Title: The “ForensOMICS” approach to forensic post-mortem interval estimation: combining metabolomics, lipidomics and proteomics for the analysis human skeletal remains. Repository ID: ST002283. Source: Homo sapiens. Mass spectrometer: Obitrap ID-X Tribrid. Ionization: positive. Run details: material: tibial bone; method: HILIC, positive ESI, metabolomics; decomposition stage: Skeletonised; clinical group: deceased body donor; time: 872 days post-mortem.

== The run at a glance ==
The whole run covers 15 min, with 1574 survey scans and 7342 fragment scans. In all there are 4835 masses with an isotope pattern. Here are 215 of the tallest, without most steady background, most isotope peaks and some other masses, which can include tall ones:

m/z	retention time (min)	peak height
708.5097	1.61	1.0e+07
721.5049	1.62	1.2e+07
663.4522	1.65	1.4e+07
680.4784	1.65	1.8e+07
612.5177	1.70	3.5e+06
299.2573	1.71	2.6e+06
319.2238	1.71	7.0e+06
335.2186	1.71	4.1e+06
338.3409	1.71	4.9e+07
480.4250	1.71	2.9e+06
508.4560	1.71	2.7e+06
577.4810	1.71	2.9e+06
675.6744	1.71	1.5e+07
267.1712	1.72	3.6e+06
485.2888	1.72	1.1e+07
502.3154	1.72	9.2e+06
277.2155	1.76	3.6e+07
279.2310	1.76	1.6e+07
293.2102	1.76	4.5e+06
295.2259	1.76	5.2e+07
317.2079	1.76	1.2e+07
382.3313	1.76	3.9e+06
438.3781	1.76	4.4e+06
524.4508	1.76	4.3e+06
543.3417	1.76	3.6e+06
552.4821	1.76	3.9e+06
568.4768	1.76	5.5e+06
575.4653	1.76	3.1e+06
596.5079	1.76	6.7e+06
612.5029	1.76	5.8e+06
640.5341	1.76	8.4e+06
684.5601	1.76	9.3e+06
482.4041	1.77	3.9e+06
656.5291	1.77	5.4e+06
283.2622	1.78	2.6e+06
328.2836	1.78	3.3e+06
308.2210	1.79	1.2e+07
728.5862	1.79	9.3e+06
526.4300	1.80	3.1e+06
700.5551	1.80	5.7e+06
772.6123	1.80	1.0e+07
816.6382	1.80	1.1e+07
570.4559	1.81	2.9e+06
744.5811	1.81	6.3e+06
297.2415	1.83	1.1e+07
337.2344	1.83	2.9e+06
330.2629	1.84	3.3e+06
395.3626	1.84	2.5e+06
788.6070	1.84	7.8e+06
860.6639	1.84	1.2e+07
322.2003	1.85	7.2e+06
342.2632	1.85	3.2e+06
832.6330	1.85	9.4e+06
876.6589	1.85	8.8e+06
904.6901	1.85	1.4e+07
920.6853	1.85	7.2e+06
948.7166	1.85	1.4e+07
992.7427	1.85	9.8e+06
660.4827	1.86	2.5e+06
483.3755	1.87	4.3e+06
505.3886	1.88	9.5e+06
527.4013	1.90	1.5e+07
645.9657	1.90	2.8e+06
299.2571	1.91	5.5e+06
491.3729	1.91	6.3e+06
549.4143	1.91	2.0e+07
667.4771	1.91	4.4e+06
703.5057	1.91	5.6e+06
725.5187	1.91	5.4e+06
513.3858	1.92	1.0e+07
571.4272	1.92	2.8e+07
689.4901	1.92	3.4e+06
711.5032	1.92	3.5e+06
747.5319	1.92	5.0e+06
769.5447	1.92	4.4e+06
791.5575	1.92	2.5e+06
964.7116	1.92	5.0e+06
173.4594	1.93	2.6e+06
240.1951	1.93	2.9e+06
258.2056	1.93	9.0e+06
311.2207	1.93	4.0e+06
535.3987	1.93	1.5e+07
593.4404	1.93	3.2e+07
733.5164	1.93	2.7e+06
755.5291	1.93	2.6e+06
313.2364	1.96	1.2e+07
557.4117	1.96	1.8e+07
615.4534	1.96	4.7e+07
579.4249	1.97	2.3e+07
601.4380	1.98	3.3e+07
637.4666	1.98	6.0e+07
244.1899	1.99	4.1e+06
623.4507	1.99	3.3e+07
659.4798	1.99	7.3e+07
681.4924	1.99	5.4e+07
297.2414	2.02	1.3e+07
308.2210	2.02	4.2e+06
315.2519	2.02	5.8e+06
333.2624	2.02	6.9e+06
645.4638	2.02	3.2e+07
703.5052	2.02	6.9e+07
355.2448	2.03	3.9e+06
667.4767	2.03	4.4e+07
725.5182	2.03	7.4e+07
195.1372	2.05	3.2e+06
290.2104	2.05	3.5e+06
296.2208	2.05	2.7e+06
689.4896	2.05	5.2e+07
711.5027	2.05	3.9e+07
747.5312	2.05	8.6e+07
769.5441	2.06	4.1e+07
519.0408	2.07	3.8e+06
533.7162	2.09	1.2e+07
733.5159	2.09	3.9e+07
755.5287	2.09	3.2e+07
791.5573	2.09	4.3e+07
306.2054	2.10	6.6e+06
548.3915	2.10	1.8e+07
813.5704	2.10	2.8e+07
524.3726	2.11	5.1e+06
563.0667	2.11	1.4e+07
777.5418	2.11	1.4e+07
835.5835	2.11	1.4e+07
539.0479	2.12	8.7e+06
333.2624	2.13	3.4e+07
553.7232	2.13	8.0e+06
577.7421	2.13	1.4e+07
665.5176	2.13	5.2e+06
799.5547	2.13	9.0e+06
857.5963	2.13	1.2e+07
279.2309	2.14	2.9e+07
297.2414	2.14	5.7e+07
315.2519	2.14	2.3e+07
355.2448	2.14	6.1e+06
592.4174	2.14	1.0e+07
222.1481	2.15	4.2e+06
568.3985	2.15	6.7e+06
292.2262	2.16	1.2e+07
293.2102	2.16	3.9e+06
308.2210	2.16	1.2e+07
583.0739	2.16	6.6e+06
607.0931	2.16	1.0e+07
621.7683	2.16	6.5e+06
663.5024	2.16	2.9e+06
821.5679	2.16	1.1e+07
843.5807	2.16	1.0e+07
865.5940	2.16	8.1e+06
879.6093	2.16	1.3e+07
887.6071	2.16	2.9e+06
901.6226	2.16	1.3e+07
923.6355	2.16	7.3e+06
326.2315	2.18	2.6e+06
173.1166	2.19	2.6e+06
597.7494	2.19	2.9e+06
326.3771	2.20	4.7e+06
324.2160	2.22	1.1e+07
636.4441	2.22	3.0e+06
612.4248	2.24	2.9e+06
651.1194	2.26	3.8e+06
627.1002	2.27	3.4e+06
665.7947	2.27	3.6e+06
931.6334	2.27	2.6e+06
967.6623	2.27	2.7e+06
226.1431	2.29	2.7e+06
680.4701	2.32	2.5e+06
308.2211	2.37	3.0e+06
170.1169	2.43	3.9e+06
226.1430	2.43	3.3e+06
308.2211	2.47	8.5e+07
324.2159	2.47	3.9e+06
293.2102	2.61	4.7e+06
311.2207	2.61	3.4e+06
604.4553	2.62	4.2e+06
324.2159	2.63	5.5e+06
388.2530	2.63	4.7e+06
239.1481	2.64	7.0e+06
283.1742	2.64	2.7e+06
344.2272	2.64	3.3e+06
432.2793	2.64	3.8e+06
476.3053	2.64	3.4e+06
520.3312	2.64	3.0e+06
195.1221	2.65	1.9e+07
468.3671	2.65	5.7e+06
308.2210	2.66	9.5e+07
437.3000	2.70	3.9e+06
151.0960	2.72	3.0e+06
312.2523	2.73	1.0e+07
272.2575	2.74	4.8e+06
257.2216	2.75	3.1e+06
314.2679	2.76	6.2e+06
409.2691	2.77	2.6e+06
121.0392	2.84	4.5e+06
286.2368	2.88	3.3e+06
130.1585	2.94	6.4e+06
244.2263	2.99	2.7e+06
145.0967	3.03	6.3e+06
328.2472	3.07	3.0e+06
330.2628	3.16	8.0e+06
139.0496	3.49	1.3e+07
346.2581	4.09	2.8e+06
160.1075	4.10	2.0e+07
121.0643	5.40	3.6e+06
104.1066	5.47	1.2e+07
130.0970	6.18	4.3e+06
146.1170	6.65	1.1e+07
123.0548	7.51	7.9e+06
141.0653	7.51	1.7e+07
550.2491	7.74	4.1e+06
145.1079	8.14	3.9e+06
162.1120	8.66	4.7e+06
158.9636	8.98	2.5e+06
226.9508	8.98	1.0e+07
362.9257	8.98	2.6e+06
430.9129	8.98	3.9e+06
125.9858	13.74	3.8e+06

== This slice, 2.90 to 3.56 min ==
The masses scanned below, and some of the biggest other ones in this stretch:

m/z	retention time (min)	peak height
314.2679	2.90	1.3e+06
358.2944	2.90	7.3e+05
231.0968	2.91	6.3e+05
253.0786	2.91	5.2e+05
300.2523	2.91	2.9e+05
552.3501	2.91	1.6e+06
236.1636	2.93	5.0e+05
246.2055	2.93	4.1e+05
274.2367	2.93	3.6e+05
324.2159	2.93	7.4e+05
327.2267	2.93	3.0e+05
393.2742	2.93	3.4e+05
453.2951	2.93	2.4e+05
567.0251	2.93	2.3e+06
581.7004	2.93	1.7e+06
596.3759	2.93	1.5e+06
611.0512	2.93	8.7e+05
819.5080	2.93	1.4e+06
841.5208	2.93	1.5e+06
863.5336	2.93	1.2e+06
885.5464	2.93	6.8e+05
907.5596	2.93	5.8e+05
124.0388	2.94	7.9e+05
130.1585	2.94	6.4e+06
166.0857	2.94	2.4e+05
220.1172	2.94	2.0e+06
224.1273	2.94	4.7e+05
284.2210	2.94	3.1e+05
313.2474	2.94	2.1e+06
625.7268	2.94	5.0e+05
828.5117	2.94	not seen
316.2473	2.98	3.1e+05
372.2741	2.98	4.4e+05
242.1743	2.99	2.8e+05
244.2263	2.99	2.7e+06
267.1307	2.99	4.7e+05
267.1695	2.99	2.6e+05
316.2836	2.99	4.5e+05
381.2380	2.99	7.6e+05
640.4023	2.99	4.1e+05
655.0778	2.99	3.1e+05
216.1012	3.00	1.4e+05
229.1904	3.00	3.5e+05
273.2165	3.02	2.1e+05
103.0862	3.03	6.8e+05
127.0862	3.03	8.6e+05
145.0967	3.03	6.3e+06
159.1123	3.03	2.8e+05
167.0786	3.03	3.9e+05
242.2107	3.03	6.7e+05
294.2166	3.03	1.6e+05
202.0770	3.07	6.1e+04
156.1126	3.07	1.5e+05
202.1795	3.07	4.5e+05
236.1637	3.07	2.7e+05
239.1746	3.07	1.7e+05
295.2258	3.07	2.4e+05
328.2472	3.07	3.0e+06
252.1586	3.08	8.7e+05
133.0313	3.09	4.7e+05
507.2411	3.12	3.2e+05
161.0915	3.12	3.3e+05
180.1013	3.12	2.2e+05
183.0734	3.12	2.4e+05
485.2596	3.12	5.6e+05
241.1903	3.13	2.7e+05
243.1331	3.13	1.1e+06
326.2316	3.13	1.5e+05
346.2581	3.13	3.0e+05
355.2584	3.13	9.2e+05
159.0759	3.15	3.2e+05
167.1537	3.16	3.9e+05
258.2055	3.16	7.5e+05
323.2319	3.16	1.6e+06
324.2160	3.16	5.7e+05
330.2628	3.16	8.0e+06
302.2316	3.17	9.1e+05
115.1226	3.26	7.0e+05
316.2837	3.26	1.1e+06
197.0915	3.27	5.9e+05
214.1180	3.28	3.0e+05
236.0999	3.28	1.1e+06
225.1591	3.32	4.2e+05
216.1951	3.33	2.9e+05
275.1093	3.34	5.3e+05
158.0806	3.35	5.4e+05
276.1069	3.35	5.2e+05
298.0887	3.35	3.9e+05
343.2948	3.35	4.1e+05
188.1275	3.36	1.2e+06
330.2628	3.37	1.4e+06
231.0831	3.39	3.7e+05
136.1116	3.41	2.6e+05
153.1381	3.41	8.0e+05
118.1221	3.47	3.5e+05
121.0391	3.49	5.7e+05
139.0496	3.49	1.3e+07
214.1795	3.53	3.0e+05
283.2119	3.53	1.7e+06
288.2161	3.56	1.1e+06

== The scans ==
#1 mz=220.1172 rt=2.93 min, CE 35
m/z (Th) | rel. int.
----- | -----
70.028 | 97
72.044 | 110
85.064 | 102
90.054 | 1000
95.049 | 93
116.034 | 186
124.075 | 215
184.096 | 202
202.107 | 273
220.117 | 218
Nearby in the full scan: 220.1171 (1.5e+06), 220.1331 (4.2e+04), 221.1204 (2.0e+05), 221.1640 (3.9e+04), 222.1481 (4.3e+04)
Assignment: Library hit: pantothenic acid; C9H17NO5; [M+H]+; CC(C)(CO)C(O)C(=O)NCCC(=O)O. Compound class: Organic oxygen compounds / Organooxygen compounds.
Peak formulas, by exact mass:
  220.117 precursor
  202.107 C9H16NO4+ (loss of H2O)
  184.096 C9H14NO3+ (loss of 2 H2O)
  124.075 C7H10NO+
  116.034 C4H6NO3+ from *C(=O)NCCC(=O)O
  95.049 C6H7O+
  90.054 C3H8NO2+
  85.064 C5H9O+
  72.044 C3H6NO+
  70.028 C3H4NO+

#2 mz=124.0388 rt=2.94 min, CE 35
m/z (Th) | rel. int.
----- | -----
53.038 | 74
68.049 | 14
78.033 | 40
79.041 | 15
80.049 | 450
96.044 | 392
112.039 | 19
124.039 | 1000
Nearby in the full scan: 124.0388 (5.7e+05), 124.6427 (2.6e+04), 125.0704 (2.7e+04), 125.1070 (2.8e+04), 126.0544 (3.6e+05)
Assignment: Level 2: nicotinic acid | C6H5NO2 | [M+H]+ | O=C(O)c1cccnc1 Could also be Isonicotinic acid (O=C(O)c1ccncc1). Belongs to Organoheterocyclic compounds / Pyridines and derivatives.
Peak formulas, by exact mass:
  124.039 precursor
  96.044 C5H6NO+ (loss of CO)
  80.049 C5H6N+ (loss of CO2)
  78.033 C5H4N+ (loss of CH2O2)
  68.049 C4H6N+ (loss of C2O2)
  53.038 C4H5+ (loss of C2HNO2)

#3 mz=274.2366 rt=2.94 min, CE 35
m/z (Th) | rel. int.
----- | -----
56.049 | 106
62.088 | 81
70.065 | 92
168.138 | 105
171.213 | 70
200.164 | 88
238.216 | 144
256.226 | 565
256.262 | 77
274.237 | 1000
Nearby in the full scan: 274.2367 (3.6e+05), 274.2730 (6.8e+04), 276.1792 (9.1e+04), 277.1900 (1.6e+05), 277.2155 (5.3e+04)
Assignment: C15H32NO3+; most likely C15H31NO3 as [M+H]+. No structure assigned.
Peak formulas, by exact mass:
  274.237 precursor
  256.226 C15H30NO2+ (loss of H2O)
  238.216 C15H28NO+ (loss of 2 H2O)
  200.164 C11H22NO2+ (loss of C4H10O)
  70.065 C4H8N+
  56.049 C3H6N+

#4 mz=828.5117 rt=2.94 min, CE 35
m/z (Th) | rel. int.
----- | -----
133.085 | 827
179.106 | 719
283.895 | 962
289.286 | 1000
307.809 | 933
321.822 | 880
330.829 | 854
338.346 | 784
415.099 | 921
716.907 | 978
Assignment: Best ion formula, uncertain: C36H78NO19+. This scan alone may not settle the call. Some main peaks are unassigned, so the spectrum may be mixed.

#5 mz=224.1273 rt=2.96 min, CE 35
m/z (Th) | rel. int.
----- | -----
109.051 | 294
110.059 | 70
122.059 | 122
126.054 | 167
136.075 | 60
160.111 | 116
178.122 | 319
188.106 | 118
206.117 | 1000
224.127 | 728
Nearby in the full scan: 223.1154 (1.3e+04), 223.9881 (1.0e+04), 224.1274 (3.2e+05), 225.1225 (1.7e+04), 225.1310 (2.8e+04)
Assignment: Composition C12H18NO3+; not identified further.
Peak formulas, by exact mass:
  224.127 precursor
  206.117 C12H16NO2+ (loss of H2O)
  188.106 C12H14NO+ (loss of 2 H2O)
  178.122 C11H16NO+ (loss of CH2O2)
  160.111 C11H14N+ (loss of CH2O2 + H2O)
  136.075 C8H10NO+ (loss of C4H8O2)
  126.054 C6H8NO2+ (loss of C6H10O)
  122.059 C7H8NO+
  110.059 C6H8NO+
  109.051 C6H7NO+•

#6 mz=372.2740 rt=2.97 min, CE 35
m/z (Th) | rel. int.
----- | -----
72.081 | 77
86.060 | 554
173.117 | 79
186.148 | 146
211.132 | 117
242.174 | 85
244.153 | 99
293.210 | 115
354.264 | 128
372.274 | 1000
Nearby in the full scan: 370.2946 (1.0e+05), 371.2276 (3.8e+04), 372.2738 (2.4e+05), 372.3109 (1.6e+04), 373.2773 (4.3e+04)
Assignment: Best ion formula, uncertain: C20H38NO5+. This scan alone may not settle the call.
Peak formulas, by exact mass:
  372.274 precursor
  293.210 C18H29O3+
  244.153 C12H22NO4+
  242.174 C13H24NO3+
  211.132 C12H19O3+
  186.148 C10H20NO2+
  173.117 C9H17O3+
  86.060 C4H8NO+
  72.081 C4H10N+

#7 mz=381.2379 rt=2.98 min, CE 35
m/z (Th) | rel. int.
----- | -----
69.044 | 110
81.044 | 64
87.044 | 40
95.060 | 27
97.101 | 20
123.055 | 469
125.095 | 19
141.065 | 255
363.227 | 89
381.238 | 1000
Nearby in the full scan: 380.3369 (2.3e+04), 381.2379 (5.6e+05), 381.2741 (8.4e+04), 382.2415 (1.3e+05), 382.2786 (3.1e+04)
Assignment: Level 4: C20H32N2O5 | [M+H]+.
Peak formulas, by exact mass:
  381.238 precursor
  363.227 C20H31N2O4+ (loss of H2O)
  141.065 C6H9N2O2+
  125.095 C8H13O+
  123.055 C6H7N2O+
  97.101 C7H13+
  95.060 C5H7N2+
  87.044 C4H7O2+
  81.044 C4H5N2+
  69.044 C3H5N2+

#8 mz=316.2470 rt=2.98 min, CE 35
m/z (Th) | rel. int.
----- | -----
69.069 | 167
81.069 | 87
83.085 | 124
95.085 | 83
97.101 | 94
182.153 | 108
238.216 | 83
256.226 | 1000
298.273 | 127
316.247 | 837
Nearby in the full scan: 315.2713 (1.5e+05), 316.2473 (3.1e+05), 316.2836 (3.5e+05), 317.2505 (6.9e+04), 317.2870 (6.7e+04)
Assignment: Composition C17H34NO4+; not identified further.
Peak formulas, by exact mass:
  316.247 precursor
  256.226 C15H30NO2+ (loss of C2H4O2)
  238.216 C15H28NO+ (loss of C2H6O3)
  182.153 C11H20NO+
  97.101 C7H13+
  95.085 C7H11+
  83.085 C6H11+
  81.069 C6H9+
  69.069 C5H9+

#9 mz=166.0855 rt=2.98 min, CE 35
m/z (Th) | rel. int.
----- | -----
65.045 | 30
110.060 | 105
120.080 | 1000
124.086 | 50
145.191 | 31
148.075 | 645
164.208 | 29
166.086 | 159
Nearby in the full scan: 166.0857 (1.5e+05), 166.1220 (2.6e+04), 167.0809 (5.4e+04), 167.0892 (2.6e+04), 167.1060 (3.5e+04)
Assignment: Composition C9H12NO2+; not identified further.
Peak formulas, by exact mass:
  166.086 precursor
  148.075 C9H10NO+ (loss of H2O)
  120.080 C8H10N+ (loss of CH2O2)
  110.060 C6H8NO+ (loss of C3H4O)

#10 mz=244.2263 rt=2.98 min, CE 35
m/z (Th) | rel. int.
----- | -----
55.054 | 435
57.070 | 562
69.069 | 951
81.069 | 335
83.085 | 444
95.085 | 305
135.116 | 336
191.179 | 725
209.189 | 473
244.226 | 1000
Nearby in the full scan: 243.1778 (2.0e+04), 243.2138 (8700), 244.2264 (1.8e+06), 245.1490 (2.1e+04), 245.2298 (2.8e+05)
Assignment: Composition C14H30NO2+; not identified further. Likely class: Fatty Acyls.
Peak formulas, by exact mass:
  244.226 precursor
  209.189 C14H25O+ (loss of H2O + NH3)
  191.179 C14H23+ (loss of 2 H2O + NH3)
  95.085 C7H11+
  83.085 C6H11+
  81.069 C6H9+
  69.069 C5H9+
  57.070 C4H9+
  55.054 C4H7+

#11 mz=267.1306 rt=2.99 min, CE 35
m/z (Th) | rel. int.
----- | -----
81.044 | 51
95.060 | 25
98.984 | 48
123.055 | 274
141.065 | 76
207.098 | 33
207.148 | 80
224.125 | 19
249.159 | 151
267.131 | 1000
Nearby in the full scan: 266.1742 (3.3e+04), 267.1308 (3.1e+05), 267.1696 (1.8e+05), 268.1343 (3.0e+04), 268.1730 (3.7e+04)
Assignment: Best ion formula, uncertain: C11H20N2NaO4+. This scan alone may not settle the call.
Peak formulas, by exact mass:
  267.131 precursor
  224.125 C10H19NNaO3+ (loss of HNCO)
  207.098 C10H16NaO3+ (loss of CH4N2O)
  141.065 C6H9N2O2+
  123.055 C6H7N2O+
  95.060 C5H7N2+
  81.044 C4H5N2+

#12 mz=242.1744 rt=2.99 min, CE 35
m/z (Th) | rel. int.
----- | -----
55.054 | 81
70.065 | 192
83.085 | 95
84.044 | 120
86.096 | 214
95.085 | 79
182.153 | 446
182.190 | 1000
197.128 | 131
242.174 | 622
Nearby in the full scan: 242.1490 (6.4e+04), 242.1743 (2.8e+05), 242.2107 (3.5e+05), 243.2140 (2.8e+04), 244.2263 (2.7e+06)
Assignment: Appears at about the same time as scan 6, which has this ion among its fragments, so it may be a piece formed before the scan. From this scan alone: Best ion formula, uncertain: C13H24NO3+. The spectrum may be mixed.
Peak formulas, by exact mass:
  242.174 precursor
  182.153 C11H20NO+ (loss of C2H4O2)
  95.085 C7H11+
  86.096 C5H12N+
  84.044 C4H6NO+
  83.085 C6H11+
  70.065 C4H8N+
  55.054 C4H7+

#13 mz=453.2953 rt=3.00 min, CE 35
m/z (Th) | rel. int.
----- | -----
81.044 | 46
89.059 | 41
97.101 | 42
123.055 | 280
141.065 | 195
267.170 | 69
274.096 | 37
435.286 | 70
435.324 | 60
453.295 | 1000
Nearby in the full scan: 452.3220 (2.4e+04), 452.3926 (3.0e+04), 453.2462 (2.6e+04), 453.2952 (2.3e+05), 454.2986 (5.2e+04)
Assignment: Candidate ion formulas, none certain: C24H41N2O6+, score 0.81. If right, neutral C24H40N2O6, [M+H]+. If C24H41N2O6+: assigned ions: 267.170 C14H23N2O3+, 141.065 C6H9N2O2+, 123.055 C6H7N2O+, 97.101 C7H13+, 81.044 C4H5N2+. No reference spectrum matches.

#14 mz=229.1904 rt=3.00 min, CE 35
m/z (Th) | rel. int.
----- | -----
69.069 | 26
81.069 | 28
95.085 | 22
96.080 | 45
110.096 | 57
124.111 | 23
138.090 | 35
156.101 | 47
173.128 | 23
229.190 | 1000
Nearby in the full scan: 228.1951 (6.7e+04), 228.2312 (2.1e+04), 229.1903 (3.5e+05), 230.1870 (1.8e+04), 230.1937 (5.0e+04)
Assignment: C12H25N2O2+; most likely C12H24N2O2 as [M+H]+. No structure assigned.
Peak formulas, by exact mass:
  229.190 precursor
  173.128 C8H17N2O2+ (loss of C4H8)
  156.101 C8H14NO2+ (loss of C4H11N)
  124.111 C8H14N+
  110.096 C7H12N+
  96.080 C6H10N+
  95.085 C7H11+
  81.069 C6H9+
  69.069 C5H9+

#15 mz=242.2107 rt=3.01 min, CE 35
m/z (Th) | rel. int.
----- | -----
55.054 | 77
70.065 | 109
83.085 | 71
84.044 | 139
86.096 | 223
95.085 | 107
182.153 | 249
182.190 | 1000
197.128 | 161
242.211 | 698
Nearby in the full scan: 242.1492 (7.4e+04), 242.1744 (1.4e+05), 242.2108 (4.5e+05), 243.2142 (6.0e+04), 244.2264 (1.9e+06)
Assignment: Composition C14H28NO2+; not identified further.
Peak formulas, by exact mass:
  242.211 precursor
  182.190 C12H24N+ (loss of C2H4O2)
  182.153 C11H20NO+ (loss of C3H8O)
  95.085 C7H11+
  86.096 C5H12N+
  84.044 C4H6NO+
  83.085 C6H11+
  70.065 C4H8N+
  55.054 C4H7+

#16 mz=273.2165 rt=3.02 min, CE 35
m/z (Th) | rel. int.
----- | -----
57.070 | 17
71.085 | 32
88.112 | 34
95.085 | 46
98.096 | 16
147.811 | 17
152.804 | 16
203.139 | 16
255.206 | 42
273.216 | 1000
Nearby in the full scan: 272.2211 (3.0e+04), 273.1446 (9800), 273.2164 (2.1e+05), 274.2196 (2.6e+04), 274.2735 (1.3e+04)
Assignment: Best ion formula, uncertain: C14H29N2O3+.
Peak formulas, by exact mass:
  273.216 precursor
  255.206 C14H27N2O2+ (loss of H2O)
  203.139 C9H19N2O3+ (loss of C5H10)
  98.096 C6H12N+
  95.085 C7H11+
  88.112 C5H14N+
  71.085 C5H11+
  57.070 C4H9+
Ranked candidates for C14H28N2O3 [M+H]+:
  2-hydroxy-N,N'-dipentylbutanediamide, CCCCCNC(=O)CC(O)C(=O)NCCCCC, p=16%
  something else, p=84%

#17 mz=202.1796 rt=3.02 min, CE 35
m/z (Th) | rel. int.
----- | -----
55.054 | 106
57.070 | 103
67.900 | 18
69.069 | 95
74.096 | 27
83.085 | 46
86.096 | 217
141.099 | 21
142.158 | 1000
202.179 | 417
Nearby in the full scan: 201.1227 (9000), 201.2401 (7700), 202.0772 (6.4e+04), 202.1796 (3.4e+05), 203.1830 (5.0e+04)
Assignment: C11H24NO2+; most likely C11H23NO2 as [M+H]+. No structure assigned.
Peak formulas, by exact mass:
  202.179 precursor
  142.158 C9H20N+ (loss of C2H4O2)
  86.096 C5H12N+
  83.085 C6H11+
  69.069 C5H9+
  57.070 C4H9+
  55.054 C4H7+

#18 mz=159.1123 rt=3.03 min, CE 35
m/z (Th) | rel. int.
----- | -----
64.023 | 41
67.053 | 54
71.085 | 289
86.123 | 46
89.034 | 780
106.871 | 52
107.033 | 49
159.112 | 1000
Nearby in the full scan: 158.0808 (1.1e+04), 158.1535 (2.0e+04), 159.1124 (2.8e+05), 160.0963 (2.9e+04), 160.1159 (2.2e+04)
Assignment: Composition C7H15N2O2+; not identified further.
Peak formulas, by exact mass:
  159.112 precursor
  89.034 C2H5N2O2+ (loss of C5H10)
  71.085 C5H11+ (loss of C2H4N2O2)
  67.053 C5H7+ (loss of C2H8N2O2)
Ranked candidates for C7H14N2O2 [M+H]+:
  N'-(2-methylbutan-2-yl)oxamide, CCC(C)(C)NC(=O)C(N)=O, p=12%
  2-pentoxyiminoacetamide, CCCCCON=CC(N)=O, p=4%
  something else, p=84%

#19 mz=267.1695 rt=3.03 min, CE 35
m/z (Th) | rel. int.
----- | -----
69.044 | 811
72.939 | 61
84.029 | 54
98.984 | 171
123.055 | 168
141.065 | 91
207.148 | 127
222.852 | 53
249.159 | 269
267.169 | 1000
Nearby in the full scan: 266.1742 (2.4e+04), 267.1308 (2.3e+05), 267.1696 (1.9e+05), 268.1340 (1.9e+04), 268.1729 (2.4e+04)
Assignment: Best ion formula, uncertain: C14H23N2O3+. The spectrum may be mixed.
Peak formulas, by exact mass:
  267.169 precursor
  249.159 C14H21N2O2+ (loss of H2O)
  207.148 C12H19N2O+ (loss of C2H4O2)
  141.065 C6H9N2O2+
  123.055 C6H7N2O+
  69.044 C3H5N2+

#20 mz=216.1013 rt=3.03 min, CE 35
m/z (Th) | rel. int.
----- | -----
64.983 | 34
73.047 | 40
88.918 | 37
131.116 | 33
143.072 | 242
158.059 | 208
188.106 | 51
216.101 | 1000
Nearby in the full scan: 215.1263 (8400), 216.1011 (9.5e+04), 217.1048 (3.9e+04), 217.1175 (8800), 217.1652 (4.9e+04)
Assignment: Precursor loses CO to 188.106. No formula scored well. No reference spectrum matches.

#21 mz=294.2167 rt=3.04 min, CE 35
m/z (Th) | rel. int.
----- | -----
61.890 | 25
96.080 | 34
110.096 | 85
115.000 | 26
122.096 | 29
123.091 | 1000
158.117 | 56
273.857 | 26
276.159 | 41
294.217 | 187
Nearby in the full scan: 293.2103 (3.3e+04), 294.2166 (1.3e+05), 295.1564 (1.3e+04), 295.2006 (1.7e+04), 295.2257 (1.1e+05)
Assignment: Best ion formula, uncertain: C16H28N3O2+.
Peak formulas, by exact mass:
  294.217 precursor
  158.117 C8H16NO2+
  123.091 C7H11N2+
  110.096 C7H12N+

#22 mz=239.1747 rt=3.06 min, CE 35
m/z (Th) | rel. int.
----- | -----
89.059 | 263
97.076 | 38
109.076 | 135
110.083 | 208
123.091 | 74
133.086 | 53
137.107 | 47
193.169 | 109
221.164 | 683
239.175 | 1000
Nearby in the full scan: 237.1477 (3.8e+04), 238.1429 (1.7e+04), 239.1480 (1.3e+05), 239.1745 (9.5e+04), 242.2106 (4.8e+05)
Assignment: C13H23N2O2+; most likely C13H22N2O2 as [M+H]+. No structure assigned.
Peak formulas, by exact mass:
  239.175 precursor
  221.164 C13H21N2O+ (loss of H2O)
  193.169 C12H21N2+ (loss of CH2O2)
  137.107 C8H13N2+
  123.091 C7H11N2+
  109.076 C6H9N2+
  97.076 C5H9N2+

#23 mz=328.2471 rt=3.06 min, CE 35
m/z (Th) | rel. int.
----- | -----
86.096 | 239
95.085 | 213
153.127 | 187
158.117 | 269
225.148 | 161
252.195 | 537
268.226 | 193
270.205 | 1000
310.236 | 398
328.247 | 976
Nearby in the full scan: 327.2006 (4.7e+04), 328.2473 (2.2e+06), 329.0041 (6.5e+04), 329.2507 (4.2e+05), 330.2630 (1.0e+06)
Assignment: Composition C18H34NO4+; not identified further.
Peak formulas, by exact mass:
  328.247 precursor
  310.236 C18H32NO3+ (loss of H2O)
  270.205 C15H28NO3+ (loss of C3H6O)
  268.226 C16H30NO2+ (loss of C2H4O2)
  252.195 C15H26NO2+ (loss of C3H8O2)
  225.148 C13H21O3+
  158.117 C8H16NO2+
  153.127 C10H17O+
  95.085 C7H11+
  86.096 C5H12N+

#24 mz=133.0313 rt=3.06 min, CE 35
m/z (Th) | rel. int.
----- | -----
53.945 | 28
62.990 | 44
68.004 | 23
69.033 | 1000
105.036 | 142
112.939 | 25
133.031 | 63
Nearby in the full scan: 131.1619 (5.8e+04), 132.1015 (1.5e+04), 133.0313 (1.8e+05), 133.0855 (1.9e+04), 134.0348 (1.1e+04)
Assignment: Best ion formula, uncertain: C5H9O2S+.
Peak formulas, by exact mass:
  133.031 precursor
  105.036 C4H9OS+ (loss of CO)
  69.033 C4H5O+ (loss of CH4OS)
  62.990 CH3OS+ (loss of C4H6O)

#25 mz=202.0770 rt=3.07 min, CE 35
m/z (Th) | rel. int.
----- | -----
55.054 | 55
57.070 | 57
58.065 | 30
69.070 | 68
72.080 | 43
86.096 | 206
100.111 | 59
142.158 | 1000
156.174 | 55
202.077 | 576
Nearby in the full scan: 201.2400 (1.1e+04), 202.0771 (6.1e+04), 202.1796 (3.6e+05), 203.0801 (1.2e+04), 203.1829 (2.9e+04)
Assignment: No formula scored well. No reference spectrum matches. The spectrum may be mixed.

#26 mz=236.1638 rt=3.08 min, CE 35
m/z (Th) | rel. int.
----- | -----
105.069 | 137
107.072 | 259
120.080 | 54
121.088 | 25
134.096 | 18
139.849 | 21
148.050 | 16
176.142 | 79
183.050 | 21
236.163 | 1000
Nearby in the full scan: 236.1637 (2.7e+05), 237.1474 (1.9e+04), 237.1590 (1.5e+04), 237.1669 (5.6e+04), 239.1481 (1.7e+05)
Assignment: C14H22NO2+; most likely C14H21NO2 as [M+H]+. No structure assigned.
Peak formulas, by exact mass:
  236.163 precursor
  176.142 C12H18N+ (loss of C2H4O2)
  134.096 C9H12N+
  120.080 C8H10N+
  107.072 C7H9N+•
  105.069 C8H9+

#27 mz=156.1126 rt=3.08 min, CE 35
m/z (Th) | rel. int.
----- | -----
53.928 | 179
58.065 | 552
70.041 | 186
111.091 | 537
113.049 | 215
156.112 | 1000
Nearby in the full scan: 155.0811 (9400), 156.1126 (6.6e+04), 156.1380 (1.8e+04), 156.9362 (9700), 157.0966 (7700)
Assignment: C7H14N3O+; most likely C7H13N3O as [M+H]+. No structure assigned.
Peak formulas, by exact mass:
  156.112 precursor
  111.091 C6H11N2+ (loss of CH3NO)
  58.065 C3H8N+ (loss of C4H6N2O)

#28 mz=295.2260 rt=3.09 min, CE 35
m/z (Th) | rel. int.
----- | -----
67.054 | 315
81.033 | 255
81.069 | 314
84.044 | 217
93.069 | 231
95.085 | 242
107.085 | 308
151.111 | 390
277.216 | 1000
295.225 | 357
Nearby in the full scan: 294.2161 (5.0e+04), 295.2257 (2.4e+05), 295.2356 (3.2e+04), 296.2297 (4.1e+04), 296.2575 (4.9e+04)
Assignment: Tentatively the lipid FA 18:2;O2 (C18H32O4, [M+H-H2O]+).
Peak formulas, by exact mass:
  295.225 precursor
  277.216 C18H29O2+ (loss of H2O)
  151.111 C10H15O+
  107.085 C8H11+
  95.085 C7H11+
  93.069 C7H9+
  81.069 C6H9+
  81.033 C5H5O+
  67.054 C5H7+

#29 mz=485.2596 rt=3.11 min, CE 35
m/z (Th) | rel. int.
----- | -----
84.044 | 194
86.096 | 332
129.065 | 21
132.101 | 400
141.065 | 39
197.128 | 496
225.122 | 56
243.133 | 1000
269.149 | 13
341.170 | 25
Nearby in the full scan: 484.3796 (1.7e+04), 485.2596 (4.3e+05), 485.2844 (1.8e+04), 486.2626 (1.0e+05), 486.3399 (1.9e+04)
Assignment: Best ion formula, uncertain: C22H37N4O8+.
Peak formulas, by exact mass:
  243.133 C11H19N2O4+
  225.122 C11H17N2O3+
  197.128 C10H17N2O2+
  132.101 C6H14NO2+
  86.096 C5H12N+
  84.044 C4H6NO+

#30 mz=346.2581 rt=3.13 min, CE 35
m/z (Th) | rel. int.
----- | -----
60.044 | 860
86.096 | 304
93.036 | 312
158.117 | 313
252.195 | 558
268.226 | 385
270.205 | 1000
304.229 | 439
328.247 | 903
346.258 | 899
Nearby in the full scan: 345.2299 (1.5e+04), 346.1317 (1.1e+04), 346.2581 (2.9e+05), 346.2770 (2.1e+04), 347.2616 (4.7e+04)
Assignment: C18H36NO5+; most likely C18H35NO5 as [M+H]+. No structure assigned.
Peak formulas, by exact mass:
  346.258 precursor
  328.247 C18H34NO4+ (loss of H2O)
  270.205 C15H28NO3+ (loss of C3H8O2)
  268.226 C16H30NO2+ (loss of C2H6O3)
  252.195 C15H26NO2+
  158.117 C8H16NO2+
  86.096 C5H12N+
  60.044 C2H6NO+

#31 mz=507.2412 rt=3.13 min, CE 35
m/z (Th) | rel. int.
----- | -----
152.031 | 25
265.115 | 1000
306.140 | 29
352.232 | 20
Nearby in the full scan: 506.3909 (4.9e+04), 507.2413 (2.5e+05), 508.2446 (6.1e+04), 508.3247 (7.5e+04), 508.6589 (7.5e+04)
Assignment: Best ion formula, uncertain: C22H36N4NaO8+.
Peak formulas, by exact mass:
  265.115 C11H18N2NaO4+

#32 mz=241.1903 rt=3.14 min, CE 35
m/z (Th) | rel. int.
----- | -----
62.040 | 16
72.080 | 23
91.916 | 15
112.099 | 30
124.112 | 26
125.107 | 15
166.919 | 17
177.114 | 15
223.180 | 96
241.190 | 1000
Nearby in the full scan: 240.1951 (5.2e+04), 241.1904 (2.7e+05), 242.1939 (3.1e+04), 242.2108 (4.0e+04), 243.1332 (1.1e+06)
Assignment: Best ion formula, uncertain: C13H25N2O2+.
Peak formulas, by exact mass:
  241.190 precursor
  223.180 C13H23N2O+ (loss of H2O)
  125.107 C7H13N2+
  124.112 C8H14N+
  72.080 C4H10N+

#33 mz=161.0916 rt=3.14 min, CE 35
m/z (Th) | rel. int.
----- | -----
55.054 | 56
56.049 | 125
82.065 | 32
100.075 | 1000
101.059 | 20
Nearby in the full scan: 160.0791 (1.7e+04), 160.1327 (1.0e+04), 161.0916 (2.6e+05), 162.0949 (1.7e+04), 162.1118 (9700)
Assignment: C6H13N2O3+; most likely C6H12N2O3 as [M+H]+. No structure assigned.
Peak formulas, by exact mass:
  100.075 C5H10NO+ (loss of CH3NO2)
  56.049 C3H6N+
  55.054 C4H7+
Ranked candidates for C6H12N2O3 [M+H]+:
  5-(carbamoylamino)pentanoic acid, NC(=O)NCCCCC(=O)O, p=35%
  something else, p=65%

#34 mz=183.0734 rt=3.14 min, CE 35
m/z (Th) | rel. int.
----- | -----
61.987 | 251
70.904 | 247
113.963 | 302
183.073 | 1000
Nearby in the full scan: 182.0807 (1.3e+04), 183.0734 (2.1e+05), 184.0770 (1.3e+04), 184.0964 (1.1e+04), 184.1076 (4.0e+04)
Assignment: Appears at about the same time as scan 33, and together they fit one molecule, C6H12N2O3, as [M+H]+ there and [M+Na]+ here. So this ion is probably C6H12N2NaO3+.

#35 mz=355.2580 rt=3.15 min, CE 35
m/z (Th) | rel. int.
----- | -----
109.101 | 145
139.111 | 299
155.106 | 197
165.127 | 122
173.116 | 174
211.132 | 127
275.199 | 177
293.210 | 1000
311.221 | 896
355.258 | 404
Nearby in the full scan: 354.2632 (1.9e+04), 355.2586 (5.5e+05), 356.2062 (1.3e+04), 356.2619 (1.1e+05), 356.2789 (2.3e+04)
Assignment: No formula scored well. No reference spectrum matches.

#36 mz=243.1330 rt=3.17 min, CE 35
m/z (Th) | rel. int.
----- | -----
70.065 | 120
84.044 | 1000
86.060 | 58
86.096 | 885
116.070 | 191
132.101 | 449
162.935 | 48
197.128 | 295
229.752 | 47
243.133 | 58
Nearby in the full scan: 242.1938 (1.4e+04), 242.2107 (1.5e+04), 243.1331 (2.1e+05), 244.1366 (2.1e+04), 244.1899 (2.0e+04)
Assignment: Comes out with scan 29, whose fragments include this mass, so it may be a piece formed before the scan. Without that clue: Composition C11H19N2O4+; not identified further. Likely class: Carboxylic acids and derivatives.
Peak formulas, by exact mass:
  243.133 precursor
  197.128 C10H17N2O2+ (loss of CH2O2)
  132.101 C6H14NO2+
  116.070 C5H10NO2+
  86.096 C5H12N+
  86.060 C4H8NO+
  84.044 C4H6NO+
  70.065 C4H8N+

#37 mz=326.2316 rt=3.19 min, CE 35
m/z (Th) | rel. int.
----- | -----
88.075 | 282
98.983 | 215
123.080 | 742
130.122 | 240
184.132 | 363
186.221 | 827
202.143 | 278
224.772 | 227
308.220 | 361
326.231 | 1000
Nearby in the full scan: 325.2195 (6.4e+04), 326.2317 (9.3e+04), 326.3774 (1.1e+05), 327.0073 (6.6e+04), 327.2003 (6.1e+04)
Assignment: Composition C18H32NO4+; not identified further.
Peak formulas, by exact mass:
  326.231 precursor
  308.220 C18H30NO3+ (loss of H2O)
  202.143 C10H20NO3+
  186.221 C12H28N+
  184.132 C10H18NO2+
  130.122 C7H16NO+
  123.080 C8H11O+
  88.075 C4H10NO+
Ranked candidates for C18H31NO4 [M+H]+:
  CC1CC2OC(=O)C(CN(C)CCO)C2CC2(C)C(O)CCC12, p=16%
  O=C1CCCC=C1CCCCCCCC1NC(CO)C(O)C1O, p=12%
  CC(O)CNCC1C(=O)OC2CC(C)C3CCC(O)C3(C)CC21, p=4%
  something else, p=68%

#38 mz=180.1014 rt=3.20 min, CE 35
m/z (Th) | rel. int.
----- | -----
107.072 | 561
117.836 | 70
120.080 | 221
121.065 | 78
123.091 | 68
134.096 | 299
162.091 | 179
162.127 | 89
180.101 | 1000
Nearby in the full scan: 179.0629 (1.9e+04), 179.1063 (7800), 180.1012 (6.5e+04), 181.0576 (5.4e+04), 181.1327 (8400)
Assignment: C10H14NO2+; most likely C10H13NO2 as [M+H]+. No structure assigned.
Peak formulas, by exact mass:
  180.101 precursor
  162.091 C10H12NO+ (loss of H2O)
  134.096 C9H12N+ (loss of CH2O2)
  121.065 C8H9O+ (loss of C2H5NO)
  120.080 C8H10N+ (loss of C2H4O2)
  107.072 C7H9N+•
Ranked candidates for C10H13NO2 [M+H]+:
  4-(6-methyl-3-pyridinyl)butanoic acid, Cc1ccc(CCCC(=O)O)cn1, p=12%
  2-(4-methylanilino)propanoic acid, Cc1ccc(NC(C)C(=O)O)cc1, p=6%
  something else, p=82%

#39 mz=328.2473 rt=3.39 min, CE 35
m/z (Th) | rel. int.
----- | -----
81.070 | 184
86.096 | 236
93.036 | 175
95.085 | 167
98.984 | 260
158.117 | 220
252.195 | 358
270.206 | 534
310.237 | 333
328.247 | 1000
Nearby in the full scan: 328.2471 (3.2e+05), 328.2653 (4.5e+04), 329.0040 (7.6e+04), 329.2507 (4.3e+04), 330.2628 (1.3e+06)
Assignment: Composition C18H34NO4+; not identified further.
Peak formulas, by exact mass:
  328.247 precursor
  310.237 C18H32NO3+ (loss of H2O)
  270.206 C15H28NO3+ (loss of C3H6O)
  252.195 C15H26NO2+ (loss of C3H8O2)
  158.117 C8H16NO2+
  95.085 C7H11+
  86.096 C5H12N+
  81.070 C6H9+

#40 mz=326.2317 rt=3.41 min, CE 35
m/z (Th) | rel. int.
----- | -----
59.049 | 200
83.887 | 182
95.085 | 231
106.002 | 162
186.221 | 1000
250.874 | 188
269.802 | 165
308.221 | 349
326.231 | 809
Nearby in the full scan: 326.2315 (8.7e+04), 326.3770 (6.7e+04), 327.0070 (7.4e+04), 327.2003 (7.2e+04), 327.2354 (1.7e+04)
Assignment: Best ion formula, uncertain: C18H32NO4+.
Peak formulas, by exact mass:
  326.231 precursor
  308.221 C18H30NO3+ (loss of H2O)
  186.221 C12H28N+
  95.085 C7H11+
  59.049 C3H7O+

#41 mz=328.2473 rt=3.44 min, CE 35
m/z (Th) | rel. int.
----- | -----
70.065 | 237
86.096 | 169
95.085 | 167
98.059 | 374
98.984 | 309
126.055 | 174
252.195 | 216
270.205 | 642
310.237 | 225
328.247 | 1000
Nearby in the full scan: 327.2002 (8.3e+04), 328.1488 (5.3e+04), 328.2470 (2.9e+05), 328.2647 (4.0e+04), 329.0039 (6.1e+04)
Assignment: Composition C18H34NO4+; not identified further.
Peak formulas, by exact mass:
  328.247 precursor
  310.237 C18H32NO3+ (loss of H2O)
  270.205 C15H28NO3+ (loss of C3H6O)
  252.195 C15H26NO2+ (loss of C3H8O2)
  126.055 C6H8NO2+
  98.059 C5H8NO+
  95.085 C7H11+
  86.096 C5H12N+
  70.065 C4H8N+

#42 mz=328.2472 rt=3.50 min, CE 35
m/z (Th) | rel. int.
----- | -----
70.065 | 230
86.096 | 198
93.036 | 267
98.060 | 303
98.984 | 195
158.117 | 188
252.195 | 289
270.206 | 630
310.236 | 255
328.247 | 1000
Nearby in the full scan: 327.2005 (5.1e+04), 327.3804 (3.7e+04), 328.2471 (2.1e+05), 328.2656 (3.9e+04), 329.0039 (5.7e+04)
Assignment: Composition C18H34NO4+; not identified further.
Peak formulas, by exact mass:
  328.247 precursor
  310.236 C18H32NO3+ (loss of H2O)
  270.206 C15H28NO3+ (loss of C3H6O)
  252.195 C15H26NO2+ (loss of C3H8O2)
  158.117 C8H16NO2+
  98.060 C5H8NO+
  86.096 C5H12N+
  70.065 C4H8N+

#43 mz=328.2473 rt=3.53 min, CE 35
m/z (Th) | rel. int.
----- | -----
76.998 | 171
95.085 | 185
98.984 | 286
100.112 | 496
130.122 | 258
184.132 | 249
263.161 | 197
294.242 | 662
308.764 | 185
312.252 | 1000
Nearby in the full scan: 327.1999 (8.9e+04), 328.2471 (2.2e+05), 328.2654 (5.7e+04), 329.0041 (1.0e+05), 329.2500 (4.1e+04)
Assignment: Best ion formula, uncertain: C18H34NO4+.

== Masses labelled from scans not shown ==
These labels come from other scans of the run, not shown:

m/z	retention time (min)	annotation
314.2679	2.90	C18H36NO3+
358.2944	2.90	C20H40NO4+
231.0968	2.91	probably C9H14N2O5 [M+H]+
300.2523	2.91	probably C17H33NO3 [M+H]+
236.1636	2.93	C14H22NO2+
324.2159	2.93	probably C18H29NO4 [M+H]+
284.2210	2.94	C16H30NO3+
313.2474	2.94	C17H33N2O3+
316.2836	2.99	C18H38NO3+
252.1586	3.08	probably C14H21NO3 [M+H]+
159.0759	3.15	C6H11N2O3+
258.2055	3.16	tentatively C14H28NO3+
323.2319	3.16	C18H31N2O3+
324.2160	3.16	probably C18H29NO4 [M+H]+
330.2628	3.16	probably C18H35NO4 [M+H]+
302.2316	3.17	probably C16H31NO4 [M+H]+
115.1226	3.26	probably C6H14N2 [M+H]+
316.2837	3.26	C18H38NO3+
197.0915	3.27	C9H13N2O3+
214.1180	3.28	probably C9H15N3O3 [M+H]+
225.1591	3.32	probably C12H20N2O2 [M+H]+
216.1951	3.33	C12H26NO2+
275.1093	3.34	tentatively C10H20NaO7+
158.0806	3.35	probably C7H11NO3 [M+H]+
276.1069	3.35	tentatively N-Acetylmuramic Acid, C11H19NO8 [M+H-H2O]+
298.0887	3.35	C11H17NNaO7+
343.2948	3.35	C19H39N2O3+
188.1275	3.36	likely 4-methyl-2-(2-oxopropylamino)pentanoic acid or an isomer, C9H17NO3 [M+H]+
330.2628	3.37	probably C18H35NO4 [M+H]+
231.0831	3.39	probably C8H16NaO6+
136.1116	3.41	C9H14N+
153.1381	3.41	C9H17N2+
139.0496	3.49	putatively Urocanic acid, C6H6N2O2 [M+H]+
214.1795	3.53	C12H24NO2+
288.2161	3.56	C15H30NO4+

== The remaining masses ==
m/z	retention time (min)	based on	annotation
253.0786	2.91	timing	probably [M+Na]+ of the molecule that gives 231.0968 (C9H14N2O5)
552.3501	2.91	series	probably a PEG-type polymer or detergent, one of a series with steps of C2H4O
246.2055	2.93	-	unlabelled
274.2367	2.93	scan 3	probably C15H31NO3 [M+H]+
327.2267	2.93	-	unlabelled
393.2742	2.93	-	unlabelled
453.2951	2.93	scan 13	unlabelled
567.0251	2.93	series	probably a PEG-type polymer or detergent, one of a series with steps of C2H4O
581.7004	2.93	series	probably a PEG-type polymer or detergent, one of a series with steps of C2H4O
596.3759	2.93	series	probably a PEG-type polymer or detergent, one of a series with steps of C2H4O
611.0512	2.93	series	probably a PEG-type polymer or detergent, one of a series with steps of C2H4O
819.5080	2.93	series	probably a PEG-type polymer or detergent, one of a series with steps of C2H4O
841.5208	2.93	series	probably a PEG-type polymer or detergent, one of a series with steps of C2H4O
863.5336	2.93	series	probably a PEG-type polymer or detergent, one of a series with steps of C2H4O
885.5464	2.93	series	probably a PEG-type polymer or detergent, one of a series with steps of C2H4O
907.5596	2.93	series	probably a PEG-type polymer or detergent, one of a series with steps of C2H4O
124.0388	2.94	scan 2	putatively nicotinic acid or an isomer, C6H5NO2 [M+H]+
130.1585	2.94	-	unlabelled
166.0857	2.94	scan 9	C9H12NO2+
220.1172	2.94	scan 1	putatively pantothenic acid, C9H17NO5 [M+H]+
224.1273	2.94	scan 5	C12H18NO3+
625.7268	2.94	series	probably a PEG-type polymer or detergent, one of a series with steps of C2H4O
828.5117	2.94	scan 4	tentatively C36H78NO19+ (the spectrum may be mixed) (not in the survey scan, so doubtful)
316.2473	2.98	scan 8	C17H34NO4+
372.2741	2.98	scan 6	tentatively C20H38NO5+
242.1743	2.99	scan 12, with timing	C13H24NO3+, probably an in-source fragment of the molecule that gives 372.2741 (tentatively C20H38NO5+)
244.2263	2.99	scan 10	C14H30NO2+
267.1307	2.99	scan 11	tentatively C11H20N2NaO4+
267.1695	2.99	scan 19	tentatively C14H23N2O3+ (the spectrum may be mixed)
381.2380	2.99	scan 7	probably C20H32N2O5 [M+H]+
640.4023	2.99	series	probably a PEG-type polymer or detergent, one of a series with steps of C2H4O
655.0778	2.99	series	probably a PEG-type polymer or detergent, one of a series with steps of C2H4O
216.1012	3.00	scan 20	unlabelled
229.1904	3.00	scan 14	probably C12H24N2O2 [M+H]+
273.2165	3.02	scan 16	tentatively C14H29N2O3+
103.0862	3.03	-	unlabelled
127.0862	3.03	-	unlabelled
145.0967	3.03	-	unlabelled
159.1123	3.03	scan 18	C7H15N2O2+
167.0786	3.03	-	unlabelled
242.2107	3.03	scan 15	C14H28NO2+
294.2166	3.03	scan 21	tentatively C16H28N3O2+
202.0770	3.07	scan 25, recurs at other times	unlabelled (perhaps background, or a peak's tail)
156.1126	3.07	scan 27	probably C7H13N3O [M+H]+
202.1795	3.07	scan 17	probably C11H23NO2 [M+H]+
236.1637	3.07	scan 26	probably C14H21NO2 [M+H]+
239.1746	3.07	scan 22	probably C13H22N2O2 [M+H]+
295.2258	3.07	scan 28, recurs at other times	tentatively FA 18:2;O2, C18H32O4 [M+H-H2O]+ (perhaps background, or a peak's tail)
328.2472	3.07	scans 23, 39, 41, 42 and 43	C18H34NO4+
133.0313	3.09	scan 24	tentatively C5H9O2S+
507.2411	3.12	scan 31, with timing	probably [2M+Na]+ of the molecule that gives 243.1331 (C11H18N2O4)
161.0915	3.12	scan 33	probably C6H12N2O3 [M+H]+
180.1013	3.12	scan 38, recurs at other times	probably C10H13NO2 [M+H]+ (perhaps background, or a peak's tail)
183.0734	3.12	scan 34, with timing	probably [M+Na]+ of the molecule that gives 161.0915 (C6H12N2O3)
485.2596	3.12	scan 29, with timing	probably [2M+H]+ of the molecule that gives 243.1331 (C11H18N2O4)
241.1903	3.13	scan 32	tentatively C13H25N2O2+
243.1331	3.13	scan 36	C11H19N2O4+, which with 485.2596 and 507.2411 fits [M+H]+ of C11H18N2O4
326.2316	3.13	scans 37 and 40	C18H32NO4+
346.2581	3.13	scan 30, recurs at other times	probably C18H35NO5 [M+H]+ (perhaps background, or a peak's tail)
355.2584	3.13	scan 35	unlabelled
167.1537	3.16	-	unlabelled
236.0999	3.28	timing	probably [M+Na]+ of the molecule that gives 214.1180 (C9H15N3O3)
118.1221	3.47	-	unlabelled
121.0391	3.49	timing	probably [M+H-H2O]+ of the molecule that gives 139.0496 (putatively Urocanic acid)
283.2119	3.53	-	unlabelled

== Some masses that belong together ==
- At 2.91 min, 2 masses probably come from one molecule, C9H14N2O5: 231.0968 [M+H]+ and 253.0786 [M+Na]+.
- At 3.12 min, 2 masses probably come from one molecule, C6H12N2O3: 161.0915 [M+H]+ and 183.0734 [M+Na]+.
- At 3.13 min, 3 masses probably come from one molecule, C11H18N2O4: 243.1331 [M+H]+, 485.2596 [2M+H]+ and 507.2411 [2M+Na]+.
- At 3.28 min, 2 masses probably come from one molecule, C9H15N3O3: 214.1180 [M+H]+ and 236.0999 [M+Na]+.
- At 3.49 min, 2 masses probably come from one molecule, putatively Urocanic acid (C6H6N2O2): 139.0496 [M+H]+ and 121.0391 [M+H-H2O]+.